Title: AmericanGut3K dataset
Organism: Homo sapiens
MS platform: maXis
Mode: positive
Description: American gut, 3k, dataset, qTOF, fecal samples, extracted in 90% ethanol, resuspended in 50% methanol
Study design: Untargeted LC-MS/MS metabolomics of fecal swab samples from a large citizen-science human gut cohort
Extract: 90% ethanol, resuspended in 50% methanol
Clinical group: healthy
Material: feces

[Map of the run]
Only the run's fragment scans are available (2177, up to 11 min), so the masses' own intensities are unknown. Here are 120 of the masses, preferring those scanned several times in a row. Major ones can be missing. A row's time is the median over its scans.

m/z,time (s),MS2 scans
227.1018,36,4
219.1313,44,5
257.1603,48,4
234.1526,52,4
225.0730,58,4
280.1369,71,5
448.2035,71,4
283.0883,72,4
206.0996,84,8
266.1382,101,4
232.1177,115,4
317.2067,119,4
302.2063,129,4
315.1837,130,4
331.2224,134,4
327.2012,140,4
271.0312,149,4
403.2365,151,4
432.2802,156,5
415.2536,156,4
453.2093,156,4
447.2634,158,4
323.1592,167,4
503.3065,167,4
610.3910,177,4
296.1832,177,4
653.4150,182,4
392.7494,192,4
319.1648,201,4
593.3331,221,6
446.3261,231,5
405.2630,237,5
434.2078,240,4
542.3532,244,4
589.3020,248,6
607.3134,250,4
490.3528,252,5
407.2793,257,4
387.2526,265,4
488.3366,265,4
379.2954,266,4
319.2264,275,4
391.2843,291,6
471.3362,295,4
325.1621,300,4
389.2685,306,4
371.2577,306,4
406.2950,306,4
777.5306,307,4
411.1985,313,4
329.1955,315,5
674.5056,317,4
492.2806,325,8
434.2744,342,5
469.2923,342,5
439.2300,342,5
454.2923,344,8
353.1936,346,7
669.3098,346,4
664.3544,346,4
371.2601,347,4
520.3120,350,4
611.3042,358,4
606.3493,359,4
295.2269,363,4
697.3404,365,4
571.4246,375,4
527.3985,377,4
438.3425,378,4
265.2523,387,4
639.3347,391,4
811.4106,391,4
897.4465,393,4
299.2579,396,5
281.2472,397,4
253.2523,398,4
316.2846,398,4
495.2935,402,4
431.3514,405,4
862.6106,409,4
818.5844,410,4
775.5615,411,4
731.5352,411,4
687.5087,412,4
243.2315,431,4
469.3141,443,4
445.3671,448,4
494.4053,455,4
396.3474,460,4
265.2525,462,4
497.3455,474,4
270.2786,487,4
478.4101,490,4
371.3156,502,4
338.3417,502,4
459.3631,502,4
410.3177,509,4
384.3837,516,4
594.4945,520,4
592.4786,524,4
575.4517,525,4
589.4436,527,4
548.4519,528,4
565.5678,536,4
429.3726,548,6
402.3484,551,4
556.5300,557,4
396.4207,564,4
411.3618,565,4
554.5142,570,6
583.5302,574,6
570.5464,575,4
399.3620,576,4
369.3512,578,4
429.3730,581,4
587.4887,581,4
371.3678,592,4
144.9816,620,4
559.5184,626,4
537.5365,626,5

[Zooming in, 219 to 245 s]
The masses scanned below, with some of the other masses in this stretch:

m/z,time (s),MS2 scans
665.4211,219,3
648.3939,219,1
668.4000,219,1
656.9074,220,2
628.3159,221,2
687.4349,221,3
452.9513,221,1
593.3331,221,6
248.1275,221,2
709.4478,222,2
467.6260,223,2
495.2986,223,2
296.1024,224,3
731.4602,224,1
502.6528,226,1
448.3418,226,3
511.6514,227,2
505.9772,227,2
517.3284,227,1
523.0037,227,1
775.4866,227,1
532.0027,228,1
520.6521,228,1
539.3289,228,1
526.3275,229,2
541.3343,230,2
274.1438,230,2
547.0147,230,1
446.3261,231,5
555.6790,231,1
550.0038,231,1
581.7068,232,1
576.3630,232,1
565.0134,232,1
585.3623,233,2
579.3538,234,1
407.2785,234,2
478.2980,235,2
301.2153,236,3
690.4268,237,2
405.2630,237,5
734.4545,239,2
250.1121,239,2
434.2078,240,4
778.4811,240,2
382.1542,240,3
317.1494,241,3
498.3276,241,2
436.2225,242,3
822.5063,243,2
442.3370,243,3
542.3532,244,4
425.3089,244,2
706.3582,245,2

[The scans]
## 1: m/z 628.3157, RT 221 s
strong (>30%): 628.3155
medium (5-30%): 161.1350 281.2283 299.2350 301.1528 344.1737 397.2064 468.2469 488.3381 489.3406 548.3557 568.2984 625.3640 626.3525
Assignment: Precursor loses SO3 to 548.3557.

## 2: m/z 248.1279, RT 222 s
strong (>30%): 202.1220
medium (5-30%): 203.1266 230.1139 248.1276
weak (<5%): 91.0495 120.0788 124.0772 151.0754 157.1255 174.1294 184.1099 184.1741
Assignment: C14H18NO3+; most likely C14H17NO3 as [M+H]+. No structure assigned. Confidence 0.91.
Fragment ions:
- 202.1220 = C13H16NO+
- 248.1276 = precursor

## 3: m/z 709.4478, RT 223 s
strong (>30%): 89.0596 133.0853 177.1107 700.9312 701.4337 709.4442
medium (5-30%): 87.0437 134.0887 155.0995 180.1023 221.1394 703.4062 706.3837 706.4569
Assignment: Tentative composition C34H65N2O13+. This ion alone may not settle the call. Confidence 0.62.
Fragment ions:
- 87.0437 = C4H7O2+
- 89.0596 = C4H9O2+
- 133.0853 = C6H13O3+
- 177.1107 = C8H17O4+
- 221.1394 = C13H19NO2+•
- 709.4442 = precursor

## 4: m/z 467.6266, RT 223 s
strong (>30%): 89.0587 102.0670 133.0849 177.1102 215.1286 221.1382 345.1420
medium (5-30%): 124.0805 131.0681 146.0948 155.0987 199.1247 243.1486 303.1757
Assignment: By mass alone: 89.0587 C4H9O2+. Possible markers: 89.0587 (polyethylene glycol unit).

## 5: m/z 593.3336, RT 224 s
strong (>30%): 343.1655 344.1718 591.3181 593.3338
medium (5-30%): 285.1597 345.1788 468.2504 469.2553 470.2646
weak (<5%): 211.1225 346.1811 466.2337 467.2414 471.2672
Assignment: C33H45N4O6+; most likely C33H44N4O6 as [M+H]+. No structure assigned. Confidence 0.86.
Fragment ions:
- 211.1225 = C14H15N2+
- 285.1597 = C17H21N2O2+
- 344.1718 = C19H24N2O4+•
- 345.1788 = C19H25N2O4+
- 467.2414 = C28H35O6+
- 468.2504 = C31H34NO3+
- 469.2553 = C28H37O6+
- 593.3338 = precursor
Candidates for C33H44N4O6 [M+H]+, with the chance of each:
- 0.12 CCC1=C(C)C(=O)NC1CC1=NC(=Cc2[nH]c(CC3NC(=O)C(CC)C3C)c(C)c2CCC(=O)O)C(CCC(=O)O)=C1C (in silico)
- 0.04 CCC=C(C)C(Cc1[nH]c(C=C2N=C(CC3NC(=O)C(C)=C3CC)C(C)=C2CCC(=O)O)c(CCC(=O)O)c1C)NC=O
- 0.84 none of these

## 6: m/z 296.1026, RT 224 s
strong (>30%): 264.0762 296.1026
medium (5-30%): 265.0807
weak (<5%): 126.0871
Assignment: Tentatively Mebendazole, COC(=O)Nc1nc2ccc(C(=O)c3ccccc3)cc2[nH]1 (C16H13N3O3, [M+H]+). Confidence 0.59.
Fragment ions:
- 264.0762 = C15H10N3O2+
- 296.1026 = precursor
Candidates for C16H13N3O3 [M+H]+, with the chance of each:
- 0.59 Mebendazole, COC(=O)Nc1nc2ccc(C(=O)c3ccccc3)cc2[nH]1
- 0.07 COC(=O)c1cccc2c1NC(=O)C2=NNc1ccccc1
- 0.34 none of these

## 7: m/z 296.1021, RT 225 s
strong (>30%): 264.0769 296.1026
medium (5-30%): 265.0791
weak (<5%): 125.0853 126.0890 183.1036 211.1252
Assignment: Formula candidates: C16H14N3O3+, score 0.12.

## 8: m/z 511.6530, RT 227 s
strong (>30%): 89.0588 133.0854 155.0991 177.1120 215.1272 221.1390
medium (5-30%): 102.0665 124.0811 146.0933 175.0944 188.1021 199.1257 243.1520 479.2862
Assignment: By mass alone: 133.0854 C6H13O3+, 89.0588 C4H9O2+. Possible markers: 133.0854 (polyethylene glycol unit), 89.0588 (polyethylene glycol unit).

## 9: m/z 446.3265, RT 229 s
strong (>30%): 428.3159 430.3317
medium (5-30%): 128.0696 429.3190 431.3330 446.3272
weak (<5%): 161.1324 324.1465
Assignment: Composition C27H44NO4+; not identified further.

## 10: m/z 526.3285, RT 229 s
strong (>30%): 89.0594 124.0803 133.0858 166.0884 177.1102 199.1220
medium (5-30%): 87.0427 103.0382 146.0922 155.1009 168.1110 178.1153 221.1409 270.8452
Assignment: By mass alone: 133.0858 C6H13O3+, 103.0382 C4H7O3+, 89.0594 C4H9O2+, 87.0427 C4H7O2+. Possible markers: 133.0858 (polyethylene glycol unit), 89.0594 (polyethylene glycol unit).

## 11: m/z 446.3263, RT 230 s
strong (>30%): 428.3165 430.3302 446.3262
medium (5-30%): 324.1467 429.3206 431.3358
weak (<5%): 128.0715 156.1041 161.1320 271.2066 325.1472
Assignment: Composition C27H44NO4+; not identified further.

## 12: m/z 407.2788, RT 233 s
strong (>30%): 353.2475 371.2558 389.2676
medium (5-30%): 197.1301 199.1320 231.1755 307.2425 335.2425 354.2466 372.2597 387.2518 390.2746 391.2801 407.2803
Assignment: Tentatively 3-alpha-7-beta-12-keto, CC(CCC(=O)O)C1CCC2C3C(O)CC4CC(O)CCC4(C)C3CC(=O)C12C (C24H38O5, [M+H]+). Confidence 0.54. Likely class: Steroids and steroid derivatives.
Fragment ions:
- 199.1320 = C11H19O3+
- 353.2475 = C24H33O2+
- 371.2558 = C24H35O3+
- 389.2676 = C24H37O4+
- 390.2746 = C24H38O4+•
- 407.2803 = precursor
Candidates for C24H38O5 [M+H]+, with the chance of each:
- 0.54 3-alpha-7-beta-12-keto, CC(CCC(=O)O)C1CCC2C3C(O)CC4CC(O)CCC4(C)C3CC(=O)C12C
- 0.05 3alpha,12beta-Dihydroxy-11-oxo-5beta-cholan-24-oic Acid, CC(CCC(=O)O)C1CCC2C3CCC4CC(O)CCC4(C)C3C(=O)C(O)C12C
- 0.04 CC(CCC(=O)O)C1CC(=O)C2C3CCC4CC(O)CCC4(C)C3CC(O)C12C
- 0.37 none of these

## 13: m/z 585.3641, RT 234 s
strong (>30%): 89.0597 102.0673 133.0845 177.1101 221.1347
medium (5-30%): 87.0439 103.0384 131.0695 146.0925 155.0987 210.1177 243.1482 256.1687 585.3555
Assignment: By mass alone: 103.0384 C4H7O3+, 89.0597 C4H9O2+, 87.0439 C4H7O2+. Possible markers: 89.0597 (polyethylene glycol unit).

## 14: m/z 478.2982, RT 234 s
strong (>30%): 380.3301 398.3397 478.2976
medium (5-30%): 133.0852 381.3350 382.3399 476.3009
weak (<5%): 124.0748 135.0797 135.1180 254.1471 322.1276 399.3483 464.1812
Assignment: Tentative composition C27H44NO4S+. Confidence 0.63.
Fragment ions:
- 380.3301 = C27H42N+
- 398.3397 = C27H44NO+
- 478.2976 = precursor

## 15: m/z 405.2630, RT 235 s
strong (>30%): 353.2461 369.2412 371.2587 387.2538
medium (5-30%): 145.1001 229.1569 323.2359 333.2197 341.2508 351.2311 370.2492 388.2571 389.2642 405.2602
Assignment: C24H37O5+; most likely C24H36O5 as [M+H]+. No structure assigned.

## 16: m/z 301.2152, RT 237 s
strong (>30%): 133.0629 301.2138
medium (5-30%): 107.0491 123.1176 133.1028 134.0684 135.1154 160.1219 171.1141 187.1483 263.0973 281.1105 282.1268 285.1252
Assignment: By mass alone: 135.1154 C10H15+, 107.0491 C7H7O+.

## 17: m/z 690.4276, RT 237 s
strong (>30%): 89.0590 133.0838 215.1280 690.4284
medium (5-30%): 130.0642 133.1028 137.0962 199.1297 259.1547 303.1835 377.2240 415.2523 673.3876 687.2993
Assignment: Tentative composition C31H64NO15+. A better scan would help confirm this. Confidence 0.83.
Fragment ions:
- 89.0590 = C4H9O2+
- 137.0962 = C9H13O+
- 215.1280 = C11H19O4+
- 259.1547 = C16H21NO2+•
- 377.2240 = C29H29+
- 415.2523 = C18H39O10+
- 690.4284 = precursor

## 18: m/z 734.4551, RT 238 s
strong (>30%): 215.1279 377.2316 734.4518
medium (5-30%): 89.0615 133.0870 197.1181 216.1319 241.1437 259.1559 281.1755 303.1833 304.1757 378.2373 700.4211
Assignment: C33H68NO16+; most likely C33H64O16 as [M+NH4]+. No structure assigned. A better scan would help confirm this. Confidence 0.85.
Fragment ions:
- 197.1181 = C14H15N+•
- 215.1279 = C11H19O4+
- 241.1437 = C13H21O4+
- 259.1559 = C16H21NO2+•
- 304.1757 = C14H26NO6+
- 377.2316 = C22H33O5+
- 734.4518 = precursor
Candidates for C33H64O16 [M+NH4]+, with the chance of each:
- 0.16 O=C(O)CCCCCCCC(=O)OCCOCCOCCOCCOCCOCCOCCOCCOCCOCCOCCOCCO (in silico)
- 0.84 none of these

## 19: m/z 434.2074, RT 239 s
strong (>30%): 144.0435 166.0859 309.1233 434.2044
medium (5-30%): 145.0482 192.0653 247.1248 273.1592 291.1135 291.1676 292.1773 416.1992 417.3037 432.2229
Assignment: C25H28N3O4+; most likely C25H27N3O4 as [M+H]+. No structure assigned. Confidence 0.77.
Fragment ions:
- 144.0435 = C9H6NO+
- 166.0859 = C9H12NO2+
- 192.0653 = C10H10NO3+
- 273.1592 = C16H21N2O2+
- 291.1676 = C16H23N2O3+
- 309.1233 = C18H17N2O3+
- 434.2044 = precursor

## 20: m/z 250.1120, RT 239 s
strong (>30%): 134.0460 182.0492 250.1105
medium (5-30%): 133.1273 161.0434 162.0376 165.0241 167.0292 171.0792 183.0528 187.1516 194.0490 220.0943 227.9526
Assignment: C11H16N5S+; most likely C11H15N5S as [M+H]+. No structure assigned. A better scan would help confirm this. Confidence 0.71.
Fragment ions:
- 134.0460 = C5H4N5+
- 182.0492 = C6H8N5S+
- 194.0490 = C7H8N5S+
- 250.1105 = precursor
Candidates for C11H15N5S [M+H]+, with the chance of each:
- 0.17 N-(3-methylbut-2-enyl)-2-methylsulfanyl-7H-purin-6-amine, CSc1nc(NCC=C(C)C)c2[nH]cnc2n1
- 0.83 none of these

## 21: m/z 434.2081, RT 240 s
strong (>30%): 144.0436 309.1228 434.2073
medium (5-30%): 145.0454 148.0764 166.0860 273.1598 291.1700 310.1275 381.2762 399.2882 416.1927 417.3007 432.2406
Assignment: C25H28N3O4+; most likely C25H27N3O4 as [M+H]+. No structure assigned. Confidence 0.76.
Fragment ions:
- 144.0436 = C9H6NO+
- 166.0860 = C9H12NO2+
- 273.1598 = C16H21N2O2+
- 291.1700 = C16H23N2O3+
- 309.1228 = C18H17N2O3+
- 416.1927 = C25H26N3O3+
- 434.2073 = precursor

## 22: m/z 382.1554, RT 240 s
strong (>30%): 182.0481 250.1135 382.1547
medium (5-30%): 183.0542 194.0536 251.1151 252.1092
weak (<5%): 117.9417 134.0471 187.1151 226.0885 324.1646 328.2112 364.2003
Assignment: Likely CSc1nc(NCC=C(C)C)c2ncn(C3OC(CO)C(O)C3O)c2n1 (C16H23N5O4S, [M+H]+). Confidence 0.71.
Fragment ions:
- 187.1151 = C10H19OS+
- 226.0885 = C11H16NO2S+
- 250.1135 = C13H18N2OS+•
- 382.1547 = precursor
Candidates for C16H23N5O4S [M+H]+, with the chance of each:
- 0.71 CSc1nc(NCC=C(C)C)c2ncn(C3OC(CO)C(O)C3O)c2n1
- 0.29 none of these

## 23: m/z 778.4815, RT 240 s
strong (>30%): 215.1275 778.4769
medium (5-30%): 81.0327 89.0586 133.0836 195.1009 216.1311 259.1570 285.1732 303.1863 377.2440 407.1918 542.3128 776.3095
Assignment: Tentative composition C35H72NO17+. A better scan would help confirm this. Confidence 0.87.
Fragment ions:
- 81.0327 = C5H5O+
- 89.0586 = C4H9O2+
- 195.1009 = C11H15O3+
- 215.1275 = C11H19O4+
- 259.1570 = C16H21NO2+•
- 377.2440 = C26H33O2+
- 407.1918 = C21H29NO7+•
- 542.3128 = C24H48NO12+
- 778.4769 = precursor

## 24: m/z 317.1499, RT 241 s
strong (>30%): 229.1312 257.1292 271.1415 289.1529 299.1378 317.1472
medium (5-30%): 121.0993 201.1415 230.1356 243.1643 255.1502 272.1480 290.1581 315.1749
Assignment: C17H21N2O4+; most likely C17H20N2O4 as [M+H]+. No structure assigned. A better scan would help confirm this. Confidence 0.87.
Fragment ions:
- 229.1312 = C14H17N2O+
- 271.1415 = C16H19N2O2+
- 289.1529 = C16H21N2O3+
- 299.1378 = C17H19N2O3+
- 317.1472 = precursor

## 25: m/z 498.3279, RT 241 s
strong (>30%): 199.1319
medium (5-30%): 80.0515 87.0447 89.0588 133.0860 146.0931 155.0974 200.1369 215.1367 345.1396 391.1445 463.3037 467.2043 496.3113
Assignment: Tentative composition C23H48NO10+. A better scan would help confirm this. Confidence 0.75.
Fragment ions:
- 89.0588 = C4H9O2+
- 133.0860 = C6H13O3+
- 199.1319 = C11H19O3+

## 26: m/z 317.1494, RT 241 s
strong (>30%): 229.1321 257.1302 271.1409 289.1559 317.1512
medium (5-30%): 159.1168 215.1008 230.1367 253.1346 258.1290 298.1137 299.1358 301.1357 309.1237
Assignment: By mass alone: 159.1168 C12H15+.

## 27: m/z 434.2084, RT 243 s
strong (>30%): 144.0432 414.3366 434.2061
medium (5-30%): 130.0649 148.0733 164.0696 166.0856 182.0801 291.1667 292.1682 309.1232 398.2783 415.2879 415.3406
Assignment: Tentative composition C25H28N3O4+. A better scan would help confirm this. Confidence 0.77.
Fragment ions:
- 130.0649 = C9H8N+
- 144.0432 = C9H6NO+
- 164.0696 = C9H10NO2+
- 166.0856 = C9H12NO2+
- 182.0801 = C9H12NO3+
- 309.1232 = C18H17N2O3+
- 434.2061 = precursor

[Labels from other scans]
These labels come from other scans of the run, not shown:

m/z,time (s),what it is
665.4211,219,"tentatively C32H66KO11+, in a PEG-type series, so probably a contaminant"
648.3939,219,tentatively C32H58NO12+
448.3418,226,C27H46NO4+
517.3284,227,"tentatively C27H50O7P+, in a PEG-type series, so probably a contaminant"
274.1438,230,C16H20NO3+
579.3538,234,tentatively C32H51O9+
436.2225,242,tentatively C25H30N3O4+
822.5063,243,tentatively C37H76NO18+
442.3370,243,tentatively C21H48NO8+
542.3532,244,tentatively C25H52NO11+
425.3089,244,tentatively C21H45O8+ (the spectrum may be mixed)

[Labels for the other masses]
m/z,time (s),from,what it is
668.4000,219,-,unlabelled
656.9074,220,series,"likely an ethoxylated polymer, in a series 44.026 Da apart in neutral mass"
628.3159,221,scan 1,unlabelled
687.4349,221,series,"likely an ethoxylated polymer, in a series 44.026 Da apart in neutral mass"
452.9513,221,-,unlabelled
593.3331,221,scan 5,probably C33H44N4O6 [M+H]+
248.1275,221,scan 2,probably C14H17NO3 [M+H]+
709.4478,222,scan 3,tentatively C34H65N2O13+
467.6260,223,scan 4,unlabelled
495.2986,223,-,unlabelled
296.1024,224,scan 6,"tentatively Mebendazole, C16H13N3O3 [M+H]+"
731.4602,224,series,"likely an ethoxylated polymer, in a series 44.026 Da apart in neutral mass"
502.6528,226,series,"likely an ethoxylated polymer, in a series 44.026 Da apart in neutral mass"
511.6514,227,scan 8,unlabelled
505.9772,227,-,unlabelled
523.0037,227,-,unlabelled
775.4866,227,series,"likely an ethoxylated polymer, in a series 44.026 Da apart in neutral mass"
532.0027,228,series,"likely an ethoxylated polymer, in a series 44.026 Da apart in neutral mass"
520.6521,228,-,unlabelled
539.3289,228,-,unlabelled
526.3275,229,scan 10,unlabelled
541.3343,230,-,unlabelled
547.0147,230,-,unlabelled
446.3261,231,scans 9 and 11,probably C27H44NO4+
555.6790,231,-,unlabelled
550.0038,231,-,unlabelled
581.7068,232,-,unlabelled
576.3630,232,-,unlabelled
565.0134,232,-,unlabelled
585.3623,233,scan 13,unlabelled
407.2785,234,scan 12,"tentatively 3-alpha-7-beta-12-keto, C24H38O5 [M+H]+"
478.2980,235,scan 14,tentatively C27H44NO4S+
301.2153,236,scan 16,unlabelled
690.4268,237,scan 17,tentatively C31H64NO15+
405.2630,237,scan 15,probably C24H36O5 [M+H]+
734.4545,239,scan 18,probably C33H64O16 [M+NH4]+
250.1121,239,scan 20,probably C11H15N5S [M+H]+
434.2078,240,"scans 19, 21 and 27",probably C25H27N3O4 [M+H]+
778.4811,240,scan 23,tentatively C35H72NO17+
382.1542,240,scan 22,"likely CSc1nc(NCC=C(C)C)c2ncn(C3OC(CO)C(O)C3O)c2n1, C16H23N5O4S [M+H]+"
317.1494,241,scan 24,probably C17H20N2O4 [M+H]+
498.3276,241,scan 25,tentatively C23H48NO10+
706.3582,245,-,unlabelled